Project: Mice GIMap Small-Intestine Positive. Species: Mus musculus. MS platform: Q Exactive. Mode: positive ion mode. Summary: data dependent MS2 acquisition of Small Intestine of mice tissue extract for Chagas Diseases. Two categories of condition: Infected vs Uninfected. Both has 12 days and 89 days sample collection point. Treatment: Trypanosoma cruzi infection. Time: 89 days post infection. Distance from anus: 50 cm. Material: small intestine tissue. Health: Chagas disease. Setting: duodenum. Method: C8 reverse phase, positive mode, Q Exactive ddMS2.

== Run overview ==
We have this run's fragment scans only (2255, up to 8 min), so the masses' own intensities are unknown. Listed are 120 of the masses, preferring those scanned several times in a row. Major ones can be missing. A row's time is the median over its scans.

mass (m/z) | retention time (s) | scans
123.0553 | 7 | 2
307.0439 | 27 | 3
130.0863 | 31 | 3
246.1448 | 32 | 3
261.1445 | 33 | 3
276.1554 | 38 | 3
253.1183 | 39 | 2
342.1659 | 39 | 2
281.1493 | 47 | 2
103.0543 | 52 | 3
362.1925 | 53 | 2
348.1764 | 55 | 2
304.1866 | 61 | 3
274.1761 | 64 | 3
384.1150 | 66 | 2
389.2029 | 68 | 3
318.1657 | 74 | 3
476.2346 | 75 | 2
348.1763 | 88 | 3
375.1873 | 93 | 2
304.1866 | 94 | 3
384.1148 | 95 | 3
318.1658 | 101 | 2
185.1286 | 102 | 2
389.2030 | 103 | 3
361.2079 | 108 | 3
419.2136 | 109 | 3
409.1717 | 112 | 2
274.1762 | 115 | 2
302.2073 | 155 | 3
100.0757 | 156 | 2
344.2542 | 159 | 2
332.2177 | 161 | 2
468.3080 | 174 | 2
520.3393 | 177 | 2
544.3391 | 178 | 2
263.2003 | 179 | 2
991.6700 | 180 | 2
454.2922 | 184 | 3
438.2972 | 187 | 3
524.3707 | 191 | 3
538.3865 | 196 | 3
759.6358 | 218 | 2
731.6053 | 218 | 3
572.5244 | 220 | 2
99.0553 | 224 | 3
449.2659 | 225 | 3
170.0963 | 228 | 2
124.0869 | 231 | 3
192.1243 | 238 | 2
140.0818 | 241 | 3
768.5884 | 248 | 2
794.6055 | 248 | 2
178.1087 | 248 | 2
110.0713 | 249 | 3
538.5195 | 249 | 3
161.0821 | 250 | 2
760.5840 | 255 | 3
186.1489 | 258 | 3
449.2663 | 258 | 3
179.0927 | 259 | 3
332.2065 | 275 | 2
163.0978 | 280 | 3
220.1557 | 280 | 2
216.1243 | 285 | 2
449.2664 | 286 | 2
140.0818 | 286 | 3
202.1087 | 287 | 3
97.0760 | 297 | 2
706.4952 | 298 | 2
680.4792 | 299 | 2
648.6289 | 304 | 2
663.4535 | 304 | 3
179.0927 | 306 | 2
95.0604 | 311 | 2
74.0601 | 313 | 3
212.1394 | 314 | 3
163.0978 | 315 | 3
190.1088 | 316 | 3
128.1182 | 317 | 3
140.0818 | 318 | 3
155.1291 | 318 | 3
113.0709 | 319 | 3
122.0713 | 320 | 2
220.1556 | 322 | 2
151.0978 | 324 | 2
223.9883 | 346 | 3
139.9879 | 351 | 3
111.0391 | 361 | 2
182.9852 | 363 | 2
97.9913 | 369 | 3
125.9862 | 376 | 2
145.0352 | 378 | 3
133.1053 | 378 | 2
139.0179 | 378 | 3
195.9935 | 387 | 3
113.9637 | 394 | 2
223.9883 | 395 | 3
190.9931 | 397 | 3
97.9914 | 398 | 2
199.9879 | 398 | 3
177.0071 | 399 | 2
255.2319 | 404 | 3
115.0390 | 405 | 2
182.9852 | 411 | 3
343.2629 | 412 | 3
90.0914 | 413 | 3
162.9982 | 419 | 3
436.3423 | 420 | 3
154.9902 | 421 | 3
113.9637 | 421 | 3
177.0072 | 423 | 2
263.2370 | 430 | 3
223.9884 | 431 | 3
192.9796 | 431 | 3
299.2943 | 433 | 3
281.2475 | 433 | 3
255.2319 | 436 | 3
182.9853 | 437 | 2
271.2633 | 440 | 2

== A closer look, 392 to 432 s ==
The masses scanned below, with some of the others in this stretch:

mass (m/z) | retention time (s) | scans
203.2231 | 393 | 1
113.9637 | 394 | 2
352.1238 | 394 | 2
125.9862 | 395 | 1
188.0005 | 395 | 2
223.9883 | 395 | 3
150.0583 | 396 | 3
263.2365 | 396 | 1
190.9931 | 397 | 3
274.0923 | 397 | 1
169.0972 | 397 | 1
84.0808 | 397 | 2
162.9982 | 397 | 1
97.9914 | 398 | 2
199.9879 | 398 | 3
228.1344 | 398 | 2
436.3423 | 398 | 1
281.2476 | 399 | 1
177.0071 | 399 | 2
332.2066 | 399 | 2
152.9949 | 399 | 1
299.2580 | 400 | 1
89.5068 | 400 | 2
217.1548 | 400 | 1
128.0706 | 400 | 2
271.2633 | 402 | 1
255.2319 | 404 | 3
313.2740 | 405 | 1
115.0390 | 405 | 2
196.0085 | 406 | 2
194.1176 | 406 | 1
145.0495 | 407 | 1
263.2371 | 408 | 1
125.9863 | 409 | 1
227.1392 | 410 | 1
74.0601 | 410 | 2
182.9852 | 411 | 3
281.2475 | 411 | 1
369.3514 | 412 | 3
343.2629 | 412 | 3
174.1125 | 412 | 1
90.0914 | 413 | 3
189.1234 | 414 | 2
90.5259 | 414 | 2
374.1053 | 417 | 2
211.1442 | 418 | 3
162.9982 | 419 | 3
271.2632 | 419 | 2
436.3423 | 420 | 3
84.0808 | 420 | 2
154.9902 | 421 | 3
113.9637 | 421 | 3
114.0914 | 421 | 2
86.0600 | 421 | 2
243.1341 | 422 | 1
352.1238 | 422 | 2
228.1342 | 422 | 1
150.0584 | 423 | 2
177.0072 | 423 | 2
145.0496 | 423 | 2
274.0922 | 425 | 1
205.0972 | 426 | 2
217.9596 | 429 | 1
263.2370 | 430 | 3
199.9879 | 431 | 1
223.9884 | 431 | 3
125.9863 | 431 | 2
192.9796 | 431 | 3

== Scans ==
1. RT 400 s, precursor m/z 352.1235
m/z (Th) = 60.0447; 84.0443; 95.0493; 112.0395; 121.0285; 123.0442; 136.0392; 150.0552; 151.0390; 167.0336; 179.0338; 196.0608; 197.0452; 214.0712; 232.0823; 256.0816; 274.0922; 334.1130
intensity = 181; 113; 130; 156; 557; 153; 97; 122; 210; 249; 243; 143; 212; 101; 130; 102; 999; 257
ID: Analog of Aceneuramic acid (CC(=O)NC(C(O)CC(=O)C(=O)O)C(O)C(O)C(O)CO); mass difference +42.0106, +C2H2O. 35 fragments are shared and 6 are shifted. That gives C13H21NO10 ([M+H]+). Probably an acetyl group added; the site is not known.
Peaks:
  60.0447 C2H6NO+
  84.0443 C4H6NO+
  95.0493 C6H7O+
  112.0395 C5H6NO2+
  121.0285 C7H5O2+
  123.0442 C7H7O2+
  136.0392 C7H6NO2+
  150.0552 C8H8NO2+
  151.0390 C8H7O3+
  167.0336 C8H7O4+
  179.0338 C9H7O4+
  214.0712 C9H12NO5+
  232.0823 C9H14NO6+
  256.0816 C11H14NO6+
  274.0922 C11H16NO7+ (loss of C2H6O3)
  334.1130 C13H20NO9+ (loss of H2O)

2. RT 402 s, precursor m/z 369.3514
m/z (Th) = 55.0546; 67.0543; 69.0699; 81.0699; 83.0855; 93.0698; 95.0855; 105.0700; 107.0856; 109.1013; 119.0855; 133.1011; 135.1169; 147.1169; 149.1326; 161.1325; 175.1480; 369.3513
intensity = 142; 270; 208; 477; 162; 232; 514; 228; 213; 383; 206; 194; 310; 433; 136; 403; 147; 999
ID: Ion formula C27H45+; adduct and structure open. Class: Steroids and steroid derivatives.
Peaks:
  55.0546 C4H7+
  67.0543 C5H7+
  69.0699 C5H9+
  81.0699 C6H9+
  83.0855 C6H11+
  93.0698 C7H9+
  95.0855 C7H11+
  105.0700 C8H9+
  107.0856 C8H11+
  109.1013 C8H13+
  119.0855 C9H11+
  133.1011 C10H13+
  135.1169 C10H15+
  147.1169 C11H15+
  149.1326 C11H17+
  161.1325 C12H17+
  175.1480 C13H19+
  369.3513 C27H45+ precursor

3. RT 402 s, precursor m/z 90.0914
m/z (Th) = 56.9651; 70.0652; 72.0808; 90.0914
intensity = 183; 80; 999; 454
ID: Likely formula C4H11NO ([M+H]+, ion C4H12NO+). Class: Organonitrogen compounds.
Candidates for C4H11NO [M+H]+, with the chance of each:
  Dimethylethanolamine, CN(C)CCO, p=50%
  none of these, p=50%
Peaks:
  72.0808 C4H10N+ (loss of H2O)
  90.0914 C4H12NO+ precursor

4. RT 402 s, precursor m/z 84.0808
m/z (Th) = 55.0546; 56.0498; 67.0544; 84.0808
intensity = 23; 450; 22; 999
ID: Ion formula C5H10N+; adduct and structure open.
Peaks:
  55.0546 C4H7+ (loss of CH3N)
  56.0498 C3H6N+ (loss of C2H4)
  67.0544 C5H7+ (loss of NH3)
  84.0808 C5H10N+ precursor

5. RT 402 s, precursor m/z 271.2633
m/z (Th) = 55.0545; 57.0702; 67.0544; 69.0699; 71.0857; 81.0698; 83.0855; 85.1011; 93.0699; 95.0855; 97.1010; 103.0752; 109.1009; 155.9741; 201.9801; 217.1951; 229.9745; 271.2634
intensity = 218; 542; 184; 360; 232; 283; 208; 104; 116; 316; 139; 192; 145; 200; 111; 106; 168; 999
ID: Likely formula C17H34O2 ([M+H]+, ion C17H35O2+). Class: Fatty Acyls.
Peaks:
  55.0545 C4H7+
  57.0702 C4H9+
  67.0544 C5H7+
  69.0699 C5H9+
  71.0857 C5H11+
  81.0698 C6H9+
  83.0855 C6H11+
  85.1011 C6H13+
  93.0699 C7H9+
  95.0855 C7H11+
  97.1010 C7H13+
  103.0752 C5H11O2+
  109.1009 C8H13+
  271.2634 C17H35O2+ precursor

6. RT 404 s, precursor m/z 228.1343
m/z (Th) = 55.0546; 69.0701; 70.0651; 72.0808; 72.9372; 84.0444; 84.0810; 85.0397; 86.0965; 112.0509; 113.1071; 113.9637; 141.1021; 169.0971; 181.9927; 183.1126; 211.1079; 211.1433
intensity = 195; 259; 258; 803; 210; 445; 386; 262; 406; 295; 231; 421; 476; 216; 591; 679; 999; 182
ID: Ion formula C10H18N3O3+; adduct and structure open. Class: Carboxylic acids and derivatives.
Candidates for C10H17N3O3 [M+H]+, with the chance of each:
  Cordycedipeptide A, CCC(C)C1NC(=O)C(CC(N)=O)NC1=O, p=10%
  CC(C)C1NC(=O)C(CCC(N)=O)NC1=O (in silico), p=9%
  CC(C)CC1NC(=O)C(CC(N)=O)NC1=O, p=7%
  none of these, p=74%
Peaks:
  55.0546 C4H7+
  69.0701 C5H9+
  70.0651 C4H8N+
  72.0808 C4H10N+
  84.0444 C4H6NO+
  84.0810 C5H10N+
  85.0397 C3H5N2O+
  86.0965 C5H12N+
  112.0509 C4H6N3O+
  113.1071 C6H13N2+
  141.1021 C7H13N2O+ (loss of C3H5NO2)
  169.0971 C8H13N2O2+ (loss of C2H5NO)
  183.1126 C9H15N2O2+ (loss of CH3NO)
  211.1079 C10H15N2O3+ (loss of NH3)

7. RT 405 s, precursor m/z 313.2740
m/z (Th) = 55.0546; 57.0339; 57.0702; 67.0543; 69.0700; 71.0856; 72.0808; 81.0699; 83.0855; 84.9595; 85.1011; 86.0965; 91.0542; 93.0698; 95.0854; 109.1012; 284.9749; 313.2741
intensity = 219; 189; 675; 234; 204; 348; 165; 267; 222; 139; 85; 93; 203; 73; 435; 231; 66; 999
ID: Formula only (level 4): ion C19H37O3+; adduct uncertain.
Peaks:
  55.0546 C4H7+
  57.0339 C3H5O+
  57.0702 C4H9+
  67.0543 C5H7+
  69.0700 C5H9+
  71.0856 C5H11+
  81.0699 C6H9+
  83.0855 C6H11+
  85.1011 C6H13+
  91.0542 C7H7+
  93.0698 C7H9+
  95.0854 C7H11+
  109.1012 C8H13+
  313.2741 C19H37O3+ precursor

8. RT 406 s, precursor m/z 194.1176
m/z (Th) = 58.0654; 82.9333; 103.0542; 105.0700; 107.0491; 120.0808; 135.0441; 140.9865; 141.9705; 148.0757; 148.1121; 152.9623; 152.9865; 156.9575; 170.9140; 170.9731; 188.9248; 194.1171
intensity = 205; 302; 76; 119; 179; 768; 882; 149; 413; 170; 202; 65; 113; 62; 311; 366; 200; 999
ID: Ion formula C11H16NO2+; adduct and structure open.
Peaks:
  58.0654 C3H8N+
  103.0542 C8H7+ (loss of C3H9NO2)
  105.0700 C8H9+ (loss of C3H7NO2)
  107.0491 C7H7O+ (loss of C4H9NO)
  120.0808 C8H10N+ (loss of C3H6O2)
  135.0441 C8H7O2+ (loss of C3H9N)
  148.0757 C9H10NO+ (loss of C2H6O)
  148.1121 C10H14N+ (loss of CH2O2)
  194.1171 C11H16NO2+ precursor

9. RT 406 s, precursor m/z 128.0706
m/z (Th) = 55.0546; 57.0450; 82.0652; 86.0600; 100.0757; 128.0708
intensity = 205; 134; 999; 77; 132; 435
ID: Ion formula C6H10NO2+; adduct and structure open.
Peaks:
  55.0546 C4H7+ (loss of C2H3NO2)
  82.0652 C5H8N+ (loss of CH2O2)
  86.0600 C4H8NO+ (loss of C2H2O)
  100.0757 C5H10NO+ (loss of CO)
  128.0708 C6H10NO2+ precursor

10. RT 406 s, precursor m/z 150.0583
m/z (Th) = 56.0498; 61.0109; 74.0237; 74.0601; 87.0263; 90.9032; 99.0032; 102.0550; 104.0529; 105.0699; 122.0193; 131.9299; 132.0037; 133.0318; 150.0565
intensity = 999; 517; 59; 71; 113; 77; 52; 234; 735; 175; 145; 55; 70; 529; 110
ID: [M+H]+ of Methionine (C5H11NO2S); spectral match. CSCCC(N)C(=O)O. (Carboxylic acids and derivatives).
Peaks:
  56.0498 C3H6N+ (loss of C2H6O2S)
  61.0109 C2H5S+ (loss of C3H7NO2)
  74.0237 C2H4NO2+ (loss of C3H8S)
  74.0601 C3H8NO+ (loss of C2H4OS)
  87.0263 C4H7S+ (loss of CH5NO2)
  102.0550 C4H8NO2+ (loss of CH4S)
  104.0529 C4H10NS+ (loss of CH2O2)
  133.0318 C5H9O2S+ (loss of NH3)

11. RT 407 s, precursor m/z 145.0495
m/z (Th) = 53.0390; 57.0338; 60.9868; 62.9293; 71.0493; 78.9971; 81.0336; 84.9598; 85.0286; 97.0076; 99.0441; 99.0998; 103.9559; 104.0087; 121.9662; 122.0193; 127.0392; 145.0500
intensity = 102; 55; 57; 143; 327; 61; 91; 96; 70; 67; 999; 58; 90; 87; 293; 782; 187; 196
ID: Ion formula C6H9O4+; adduct and structure open.
Peaks:
  53.0390 C4H5+ (loss of C2H4O4)
  57.0338 C3H5O+ (loss of C3H4O3)
  71.0493 C4H7O+ (loss of C2H2O3)
  81.0336 C5H5O+ (loss of CH2O2 + H2O)
  85.0286 C4H5O2+ (loss of C2H4O2)
  99.0441 C5H7O2+ (loss of CH2O2)
  127.0392 C6H7O3+ (loss of H2O)
  145.0500 C6H9O4+ precursor

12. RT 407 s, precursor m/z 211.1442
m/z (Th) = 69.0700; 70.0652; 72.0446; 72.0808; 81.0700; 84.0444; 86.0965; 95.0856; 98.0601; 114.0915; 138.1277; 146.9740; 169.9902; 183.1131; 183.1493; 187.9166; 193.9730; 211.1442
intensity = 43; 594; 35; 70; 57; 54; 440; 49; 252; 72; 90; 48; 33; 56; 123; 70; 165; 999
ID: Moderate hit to Cyclo(proline-leucine), CC(C)CC1NC(=O)C2CCCN2C1=O; C11H18N2O2 as [M+H]+. The formula is firmer than the structure. (Carboxylic acids and derivatives).
Peaks:
  70.0652 C4H8N+
  72.0446 C3H6NO+
  86.0965 C5H12N+
  98.0601 C5H8NO+
  114.0915 C6H12NO+ (loss of C5H7NO)
  138.1277 C9H16N+ (loss of C2H3NO2)
  183.1493 C10H19N2O+ (loss of CO)
  211.1442 C11H19N2O2+ precursor

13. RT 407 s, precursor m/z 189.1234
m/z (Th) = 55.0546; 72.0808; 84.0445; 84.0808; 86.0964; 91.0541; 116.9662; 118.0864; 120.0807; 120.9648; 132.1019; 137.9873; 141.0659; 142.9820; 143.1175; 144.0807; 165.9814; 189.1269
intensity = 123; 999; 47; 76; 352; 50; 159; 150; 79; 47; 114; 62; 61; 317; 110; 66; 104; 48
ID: Likely formula C8H16N2O3 ([M+H]+, ion C8H17N2O3+).
Peaks:
  55.0546 C4H7+
  72.0808 C4H10N+
  84.0445 C4H6NO+
  84.0808 C5H10N+
  86.0964 C5H12N+
  91.0541 C7H7+
  118.0864 C5H12NO2+ (loss of C3H5NO)
  132.1019 C6H14NO2+ (loss of C2H3NO)
  141.0659 C6H9N2O2+
  143.1175 C7H15N2O+ (loss of CH2O2)

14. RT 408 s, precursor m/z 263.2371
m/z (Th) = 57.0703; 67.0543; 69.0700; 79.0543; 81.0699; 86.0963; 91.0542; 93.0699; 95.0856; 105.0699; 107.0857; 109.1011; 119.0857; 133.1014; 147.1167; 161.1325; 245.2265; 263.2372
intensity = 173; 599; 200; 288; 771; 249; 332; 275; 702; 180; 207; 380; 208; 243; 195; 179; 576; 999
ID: Precursor ion composition C18H31O+; no structure assigned.
Peaks:
  57.0703 C4H9+
  67.0543 C5H7+
  69.0700 C5H9+
  79.0543 C6H7+
  81.0699 C6H9+
  91.0542 C7H7+
  93.0699 C7H9+
  95.0856 C7H11+
  105.0699 C8H9+
  107.0857 C8H11+
  109.1011 C8H13+
  119.0857 C9H11+
  133.1014 C10H13+
  147.1167 C11H15+
  161.1325 C12H17+
  245.2265 C18H29+ (loss of H2O)
  263.2372 C18H31O+ precursor

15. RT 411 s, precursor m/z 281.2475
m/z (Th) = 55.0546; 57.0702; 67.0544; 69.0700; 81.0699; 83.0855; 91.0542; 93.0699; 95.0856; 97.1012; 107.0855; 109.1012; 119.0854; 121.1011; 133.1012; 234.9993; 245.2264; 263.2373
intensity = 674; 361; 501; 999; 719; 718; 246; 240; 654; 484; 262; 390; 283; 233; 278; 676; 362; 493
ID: Level 3: C18H32O2 | [M+H]+ | FA 18:2 or isomer. Class: fatty acid.
Peaks:
  55.0546 C4H7+
  57.0702 C4H9+
  67.0544 C5H7+
  69.0700 C5H9+
  81.0699 C6H9+
  83.0855 C6H11+
  91.0542 C7H7+
  93.0699 C7H9+
  95.0856 C7H11+
  97.1012 C7H13+
  107.0855 C8H11+
  109.1012 C8H13+
  119.0854 C9H11+
  121.1011 C9H13+
  133.1012 C10H13+
  245.2264 C18H29+ (loss of 2 H2O)
  263.2373 C18H31O+ (loss of H2O)

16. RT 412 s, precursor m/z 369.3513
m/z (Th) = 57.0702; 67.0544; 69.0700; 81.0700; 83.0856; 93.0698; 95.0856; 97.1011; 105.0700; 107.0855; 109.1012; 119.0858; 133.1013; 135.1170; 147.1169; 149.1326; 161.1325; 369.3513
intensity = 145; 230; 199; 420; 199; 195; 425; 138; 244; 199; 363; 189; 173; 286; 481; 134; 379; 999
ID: Ion formula C27H45+; adduct and structure open. Class: Steroids and steroid derivatives.
Peaks:
  57.0702 C4H9+
  67.0544 C5H7+
  69.0700 C5H9+
  81.0700 C6H9+
  83.0856 C6H11+
  93.0698 C7H9+
  95.0856 C7H11+
  97.1011 C7H13+
  105.0700 C8H9+
  107.0855 C8H11+
  109.1012 C8H13+
  119.0858 C9H11+
  133.1013 C10H13+
  135.1170 C10H15+
  147.1169 C11H15+
  149.1326 C11H17+
  161.1325 C12H17+
  369.3513 C27H45+ precursor

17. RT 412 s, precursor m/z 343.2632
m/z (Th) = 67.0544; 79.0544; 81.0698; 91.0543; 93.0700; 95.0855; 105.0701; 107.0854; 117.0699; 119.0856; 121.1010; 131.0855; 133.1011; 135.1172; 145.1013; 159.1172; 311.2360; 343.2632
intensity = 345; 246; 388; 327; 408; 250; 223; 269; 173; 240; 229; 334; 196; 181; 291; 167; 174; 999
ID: Precursor ion composition C23H35O2+; no structure assigned.
Peaks:
  67.0544 C5H7+
  79.0544 C6H7+
  81.0698 C6H9+
  91.0543 C7H7+
  93.0700 C7H9+
  95.0855 C7H11+
  105.0701 C8H9+
  107.0854 C8H11+
  117.0699 C9H9+
  119.0856 C9H11+
  121.1010 C9H13+
  131.0855 C10H11+
  133.1011 C10H13+
  135.1172 C10H15+
  145.1013 C11H13+
  159.1172 C12H15+
  311.2360 C22H31O+ (loss of CH4O)
  343.2632 C23H35O2+ precursor

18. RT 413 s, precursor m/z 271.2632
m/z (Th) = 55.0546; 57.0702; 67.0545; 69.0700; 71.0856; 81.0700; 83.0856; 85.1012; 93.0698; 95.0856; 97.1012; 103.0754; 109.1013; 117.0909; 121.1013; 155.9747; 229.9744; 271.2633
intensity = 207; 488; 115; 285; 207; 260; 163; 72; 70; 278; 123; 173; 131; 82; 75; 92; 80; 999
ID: Likely formula C17H34O2 ([M+H]+, ion C17H35O2+). Class: Fatty Acyls.
Peaks:
  55.0546 C4H7+
  57.0702 C4H9+
  67.0545 C5H7+
  69.0700 C5H9+
  71.0856 C5H11+
  81.0700 C6H9+
  83.0856 C6H11+
  85.1012 C6H13+
  93.0698 C7H9+
  95.0856 C7H11+
  97.1012 C7H13+
  103.0754 C5H11O2+
  109.1013 C8H13+
  117.0909 C6H13O2+
  121.1013 C9H13+
  271.2633 C17H35O2+ precursor

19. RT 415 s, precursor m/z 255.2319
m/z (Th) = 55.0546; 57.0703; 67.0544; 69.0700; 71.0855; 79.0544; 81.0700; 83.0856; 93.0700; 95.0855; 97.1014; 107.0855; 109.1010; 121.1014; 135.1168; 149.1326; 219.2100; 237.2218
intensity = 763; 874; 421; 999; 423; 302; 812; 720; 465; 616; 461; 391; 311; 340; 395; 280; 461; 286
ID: Ion formula C16H31O2+; adduct and structure open. Class: Fatty Acyls.
Peaks:
  55.0546 C4H7+
  57.0703 C4H9+
  67.0544 C5H7+
  69.0700 C5H9+
  71.0855 C5H11+
  79.0544 C6H7+
  81.0700 C6H9+
  83.0856 C6H11+
  93.0700 C7H9+
  95.0855 C7H11+
  97.1014 C7H13+
  107.0855 C8H11+
  109.1010 C8H13+
  121.1014 C9H13+
  135.1168 C10H15+
  219.2100 C16H27+ (loss of 2 H2O)
  237.2218 C16H29O+ (loss of H2O)

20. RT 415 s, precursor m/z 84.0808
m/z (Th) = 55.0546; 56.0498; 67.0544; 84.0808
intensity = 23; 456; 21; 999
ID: Ion formula C5H10N+; adduct and structure open.
Candidates, with the chance of each:
  Prolinol, OCC1CCCN1 as [M+H-H2O]+, p=15%
  piperidin-3-ol, OC1CCCNC1 as [M+H-H2O]+, p=10%
  Tetrahydropyridine, C1=CNCCC1 as [M+H]+, p=5%
  none of these, p=70%
Peaks:
  55.0546 C4H7+ (loss of CH3N)
  56.0498 C3H6N+ (loss of C2H4)
  67.0544 C5H7+ (loss of NH3)
  84.0808 C5H10N+ precursor

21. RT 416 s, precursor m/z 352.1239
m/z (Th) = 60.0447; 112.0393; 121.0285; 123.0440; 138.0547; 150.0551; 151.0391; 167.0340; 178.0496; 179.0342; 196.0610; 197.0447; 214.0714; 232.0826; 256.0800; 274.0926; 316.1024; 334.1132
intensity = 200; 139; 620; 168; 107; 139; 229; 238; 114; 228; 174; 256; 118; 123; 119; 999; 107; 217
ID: Level 3: related to the [M+H]+ ion of Aceneuramic acid, CC(=O)NC(C(O)CC(=O)C(=O)O)C(O)C(O)C(O)CO, with +C2H2O (+42.0106 Da). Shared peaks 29, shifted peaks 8. Ion C13H22NO10+, neutral C13H21NO10. Most simply an acetyl group added, position undetermined. The formula is firmer than the structure.
Peaks:
  60.0447 C2H6NO+
  112.0393 C5H6NO2+
  121.0285 C7H5O2+
  123.0440 C7H7O2+
  138.0547 C7H8NO2+
  150.0551 C8H8NO2+
  151.0391 C8H7O3+
  167.0340 C8H7O4+
  178.0496 C9H8NO3+
  179.0342 C9H7O4+
  214.0714 C9H12NO5+
  232.0826 C9H14NO6+
  274.0926 C11H16NO7+ (loss of C2H6O3)
  316.1024 C13H18NO8+ (loss of 2 H2O)
  334.1132 C13H20NO9+ (loss of H2O)

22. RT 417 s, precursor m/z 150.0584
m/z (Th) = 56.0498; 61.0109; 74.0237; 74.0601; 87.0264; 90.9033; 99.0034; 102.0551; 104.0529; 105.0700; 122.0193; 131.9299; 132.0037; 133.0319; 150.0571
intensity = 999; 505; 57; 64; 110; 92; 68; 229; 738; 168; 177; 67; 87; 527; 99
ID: Putatively Methionine (C5H11NO2S, [M+H]+): OC(=O)C(N)CCSC. (Organic acids and derivatives > Carboxylic acids and derivatives).
Peaks:
  56.0498 C3H6N+ (loss of C2H6O2S)
  61.0109 C2H5S+ (loss of C3H7NO2)
  74.0237 C2H4NO2+ (loss of C3H8S)
  74.0601 C3H8NO+ (loss of C2H4OS)
  87.0264 C4H7S+ (loss of CH5NO2)
  102.0551 C4H8NO2+ (loss of CH4S)
  104.0529 C4H10NS+ (loss of CH2O2)
  133.0319 C5H9O2S+ (loss of NH3)
  150.0571 C5H12NO2S+ precursor

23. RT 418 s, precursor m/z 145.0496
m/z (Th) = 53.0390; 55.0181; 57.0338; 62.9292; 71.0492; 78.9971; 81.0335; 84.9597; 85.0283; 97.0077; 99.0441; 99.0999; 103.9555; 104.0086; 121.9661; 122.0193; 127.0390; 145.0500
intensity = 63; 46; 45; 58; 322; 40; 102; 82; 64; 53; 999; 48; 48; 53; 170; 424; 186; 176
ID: Ion formula C6H9O4+; adduct and structure open.
Peaks:
  53.0390 C4H5+ (loss of C2H4O4)
  55.0181 C3H3O+ (loss of C3H6O3)
  57.0338 C3H5O+ (loss of C3H4O3)
  71.0492 C4H7O+ (loss of C2H2O3)
  81.0335 C5H5O+ (loss of CH2O2 + H2O)
  85.0283 C4H5O2+ (loss of C2H4O2)
  99.0441 C5H7O2+ (loss of CH2O2)
  127.0390 C6H7O3+ (loss of H2O)
  145.0500 C6H9O4+ precursor

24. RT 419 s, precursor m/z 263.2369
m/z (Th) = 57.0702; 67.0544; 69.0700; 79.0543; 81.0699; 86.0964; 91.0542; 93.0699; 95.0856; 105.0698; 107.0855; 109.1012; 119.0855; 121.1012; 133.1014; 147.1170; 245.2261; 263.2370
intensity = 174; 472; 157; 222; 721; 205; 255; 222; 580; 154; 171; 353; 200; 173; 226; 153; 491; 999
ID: [M+H]+ of 2,4,6-Tri-tert-butylphenol (C18H30O); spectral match. CC(C)(C)c1cc(C(C)(C)C)c(O)c(C(C)(C)C)c1. Belongs to Benzene and substituted derivatives.
Peaks:
  57.0702 C4H9+
  67.0544 C5H7+
  69.0700 C5H9+
  79.0543 C6H7+
  81.0699 C6H9+
  91.0542 C7H7+
  93.0699 C7H9+
  95.0856 C7H11+
  105.0698 C8H9+
  107.0855 C8H11+
  109.1012 C8H13+
  119.0855 C9H11+
  121.1012 C9H13+
  133.1014 C10H13+
  147.1170 C11H15+
  245.2261 C18H29+ (loss of H2O)
  263.2370 C18H31O+ precursor

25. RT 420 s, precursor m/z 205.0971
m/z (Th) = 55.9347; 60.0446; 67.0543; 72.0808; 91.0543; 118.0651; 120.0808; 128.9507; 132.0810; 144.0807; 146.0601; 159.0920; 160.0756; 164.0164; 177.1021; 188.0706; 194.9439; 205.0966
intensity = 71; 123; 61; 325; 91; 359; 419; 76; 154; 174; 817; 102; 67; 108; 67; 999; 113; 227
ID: Formula C11H12N2O2, ion [M+H]+. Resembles Tryptophan (NC(Cc1c[nH]c2ccccc12)C(=O)O) but not peak for peak; possibly an isomer. Class: Indoles and derivatives.
Peaks:
  91.0543 C7H7+
  118.0651 C8H8N+ (loss of C3H5NO2)
  132.0810 C9H10N+ (loss of C2H3NO2)
  144.0807 C10H10N+ (loss of CH3NO2)
  146.0601 C9H8NO+ (loss of C2H5NO)
  159.0920 C10H11N2+ (loss of CH2O2)
  160.0756 C10H10NO+ (loss of CH3NO)
  188.0706 C11H10NO2+ (loss of NH3)
  205.0966 C11H13N2O2+ precursor

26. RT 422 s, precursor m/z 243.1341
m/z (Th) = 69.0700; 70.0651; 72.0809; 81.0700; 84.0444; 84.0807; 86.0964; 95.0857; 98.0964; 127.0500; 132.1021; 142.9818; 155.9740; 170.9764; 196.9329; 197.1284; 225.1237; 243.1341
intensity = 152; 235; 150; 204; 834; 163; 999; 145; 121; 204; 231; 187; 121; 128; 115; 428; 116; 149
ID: Likely formula C11H18N2O4 ([M+H]+, ion C11H19N2O4+).
Candidates for C11H18N2O4 [M+H]+, with the chance of each:
  3-(5-butan-2-yl-3,6-dioxopiperazin-2-yl)propanoic acid, CCC(C)C1NC(=O)C(CCC(=O)O)NC1=O, p=7%
  CC(C)CC1NC(=O)C(CCC(=O)O)NC1=O, p=3%
  none of these, p=90%
Peaks:
  69.0700 C5H9+
  70.0651 C4H8N+
  72.0809 C4H10N+
  81.0700 C6H9+
  84.0444 C4H6NO+
  84.0807 C5H10N+
  86.0964 C5H12N+
  95.0857 C7H11+
  98.0964 C6H12N+
  127.0500 C5H7N2O2+
  132.1021 C6H14NO2+
  197.1284 C10H17N2O2+ (loss of CH2O2)
  225.1237 C11H17N2O3+ (loss of H2O)
  243.1341 C11H19N2O4+ precursor

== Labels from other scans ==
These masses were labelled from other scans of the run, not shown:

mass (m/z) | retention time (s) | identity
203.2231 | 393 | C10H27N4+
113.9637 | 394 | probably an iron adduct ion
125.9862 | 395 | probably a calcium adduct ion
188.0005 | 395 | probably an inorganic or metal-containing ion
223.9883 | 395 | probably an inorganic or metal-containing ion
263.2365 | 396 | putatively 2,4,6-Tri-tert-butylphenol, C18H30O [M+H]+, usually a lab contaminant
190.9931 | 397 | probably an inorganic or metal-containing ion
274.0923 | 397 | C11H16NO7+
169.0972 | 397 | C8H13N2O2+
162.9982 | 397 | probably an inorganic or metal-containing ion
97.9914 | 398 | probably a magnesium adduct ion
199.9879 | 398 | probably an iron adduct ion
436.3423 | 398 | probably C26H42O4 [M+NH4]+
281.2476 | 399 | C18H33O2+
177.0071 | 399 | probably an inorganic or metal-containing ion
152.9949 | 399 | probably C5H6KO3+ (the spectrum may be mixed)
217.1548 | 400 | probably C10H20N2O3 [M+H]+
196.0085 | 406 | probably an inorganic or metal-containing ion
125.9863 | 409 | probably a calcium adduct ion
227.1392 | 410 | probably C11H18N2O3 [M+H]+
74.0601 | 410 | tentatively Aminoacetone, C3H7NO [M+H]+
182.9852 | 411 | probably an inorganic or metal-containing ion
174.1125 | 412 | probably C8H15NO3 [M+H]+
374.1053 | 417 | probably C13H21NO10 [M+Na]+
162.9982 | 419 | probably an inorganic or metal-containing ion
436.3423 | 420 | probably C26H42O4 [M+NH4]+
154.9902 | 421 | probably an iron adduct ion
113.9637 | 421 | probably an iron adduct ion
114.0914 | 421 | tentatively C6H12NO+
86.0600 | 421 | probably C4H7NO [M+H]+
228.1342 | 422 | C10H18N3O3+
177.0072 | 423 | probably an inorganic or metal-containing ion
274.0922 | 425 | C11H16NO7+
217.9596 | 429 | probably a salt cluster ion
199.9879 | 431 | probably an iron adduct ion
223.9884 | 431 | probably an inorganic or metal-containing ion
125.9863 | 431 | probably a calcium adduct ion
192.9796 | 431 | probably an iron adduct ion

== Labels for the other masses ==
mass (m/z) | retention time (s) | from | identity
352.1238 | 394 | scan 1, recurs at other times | probably C13H21NO10 [M+H]+ (perhaps background, or a peak's tail)
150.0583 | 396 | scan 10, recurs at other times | putatively Methionine, C5H11NO2S [M+H]+ (perhaps background, or a peak's tail)
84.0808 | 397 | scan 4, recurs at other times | C5H10N+ (perhaps background, or a peak's tail)
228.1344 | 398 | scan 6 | C10H18N3O3+
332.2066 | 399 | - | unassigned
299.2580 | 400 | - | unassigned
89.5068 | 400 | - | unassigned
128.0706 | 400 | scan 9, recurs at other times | C6H10NO2+ (perhaps background, or a peak's tail)
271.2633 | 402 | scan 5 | probably C17H34O2 [M+H]+
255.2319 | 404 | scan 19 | C16H31O2+
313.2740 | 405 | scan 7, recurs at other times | C19H37O3+ (perhaps background, or a peak's tail)
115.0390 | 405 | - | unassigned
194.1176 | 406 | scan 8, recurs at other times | C11H16NO2+ (perhaps background, or a peak's tail)
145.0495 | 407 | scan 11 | C6H9O4+
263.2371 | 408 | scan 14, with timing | probably [M+H-H2O]+ of the molecule that gives 281.2475 (tentatively FA 18:2 or an isomer)
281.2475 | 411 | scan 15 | tentatively FA 18:2 or an isomer, C18H32O2 [M+H]+
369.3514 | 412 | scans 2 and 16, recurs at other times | C27H45+ (perhaps background, or a peak's tail)
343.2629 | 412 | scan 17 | C23H35O2+
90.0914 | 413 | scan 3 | probably C4H11NO [M+H]+
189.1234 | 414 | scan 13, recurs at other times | probably C8H16N2O3 [M+H]+ (perhaps background, or a peak's tail)
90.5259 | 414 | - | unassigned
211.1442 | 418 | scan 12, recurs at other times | tentatively Cyclo(proline-leucine) or an isomer, C11H18N2O2 [M+H]+ (perhaps background, or a peak's tail)
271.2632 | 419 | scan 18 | probably C17H34O2 [M+H]+
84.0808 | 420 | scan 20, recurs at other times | C5H10N+ (perhaps background, or a peak's tail)
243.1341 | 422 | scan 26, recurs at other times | probably C11H18N2O4 [M+H]+ (perhaps background, or a peak's tail)
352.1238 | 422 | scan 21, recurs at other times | probably C13H21NO10 [M+H]+ (perhaps background, or a peak's tail)
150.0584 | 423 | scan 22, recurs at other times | putatively Methionine, C5H11NO2S [M+H]+ (perhaps background, or a peak's tail)
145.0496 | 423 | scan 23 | C6H9O4+
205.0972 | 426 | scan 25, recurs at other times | tentatively Tryptophan or an isomer, C11H12N2O2 [M+H]+ (perhaps background, or a peak's tail)
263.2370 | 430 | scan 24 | putatively 2,4,6-Tri-tert-butylphenol, C18H30O [M+H]+, usually a lab contaminant

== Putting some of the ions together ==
- At 411 s, 2 masses probably come from one molecule, tentatively FA 18:2 or an isomer (C18H32O2): 281.2475 [M+H]+ and 263.2371 [M+H-H2O]+.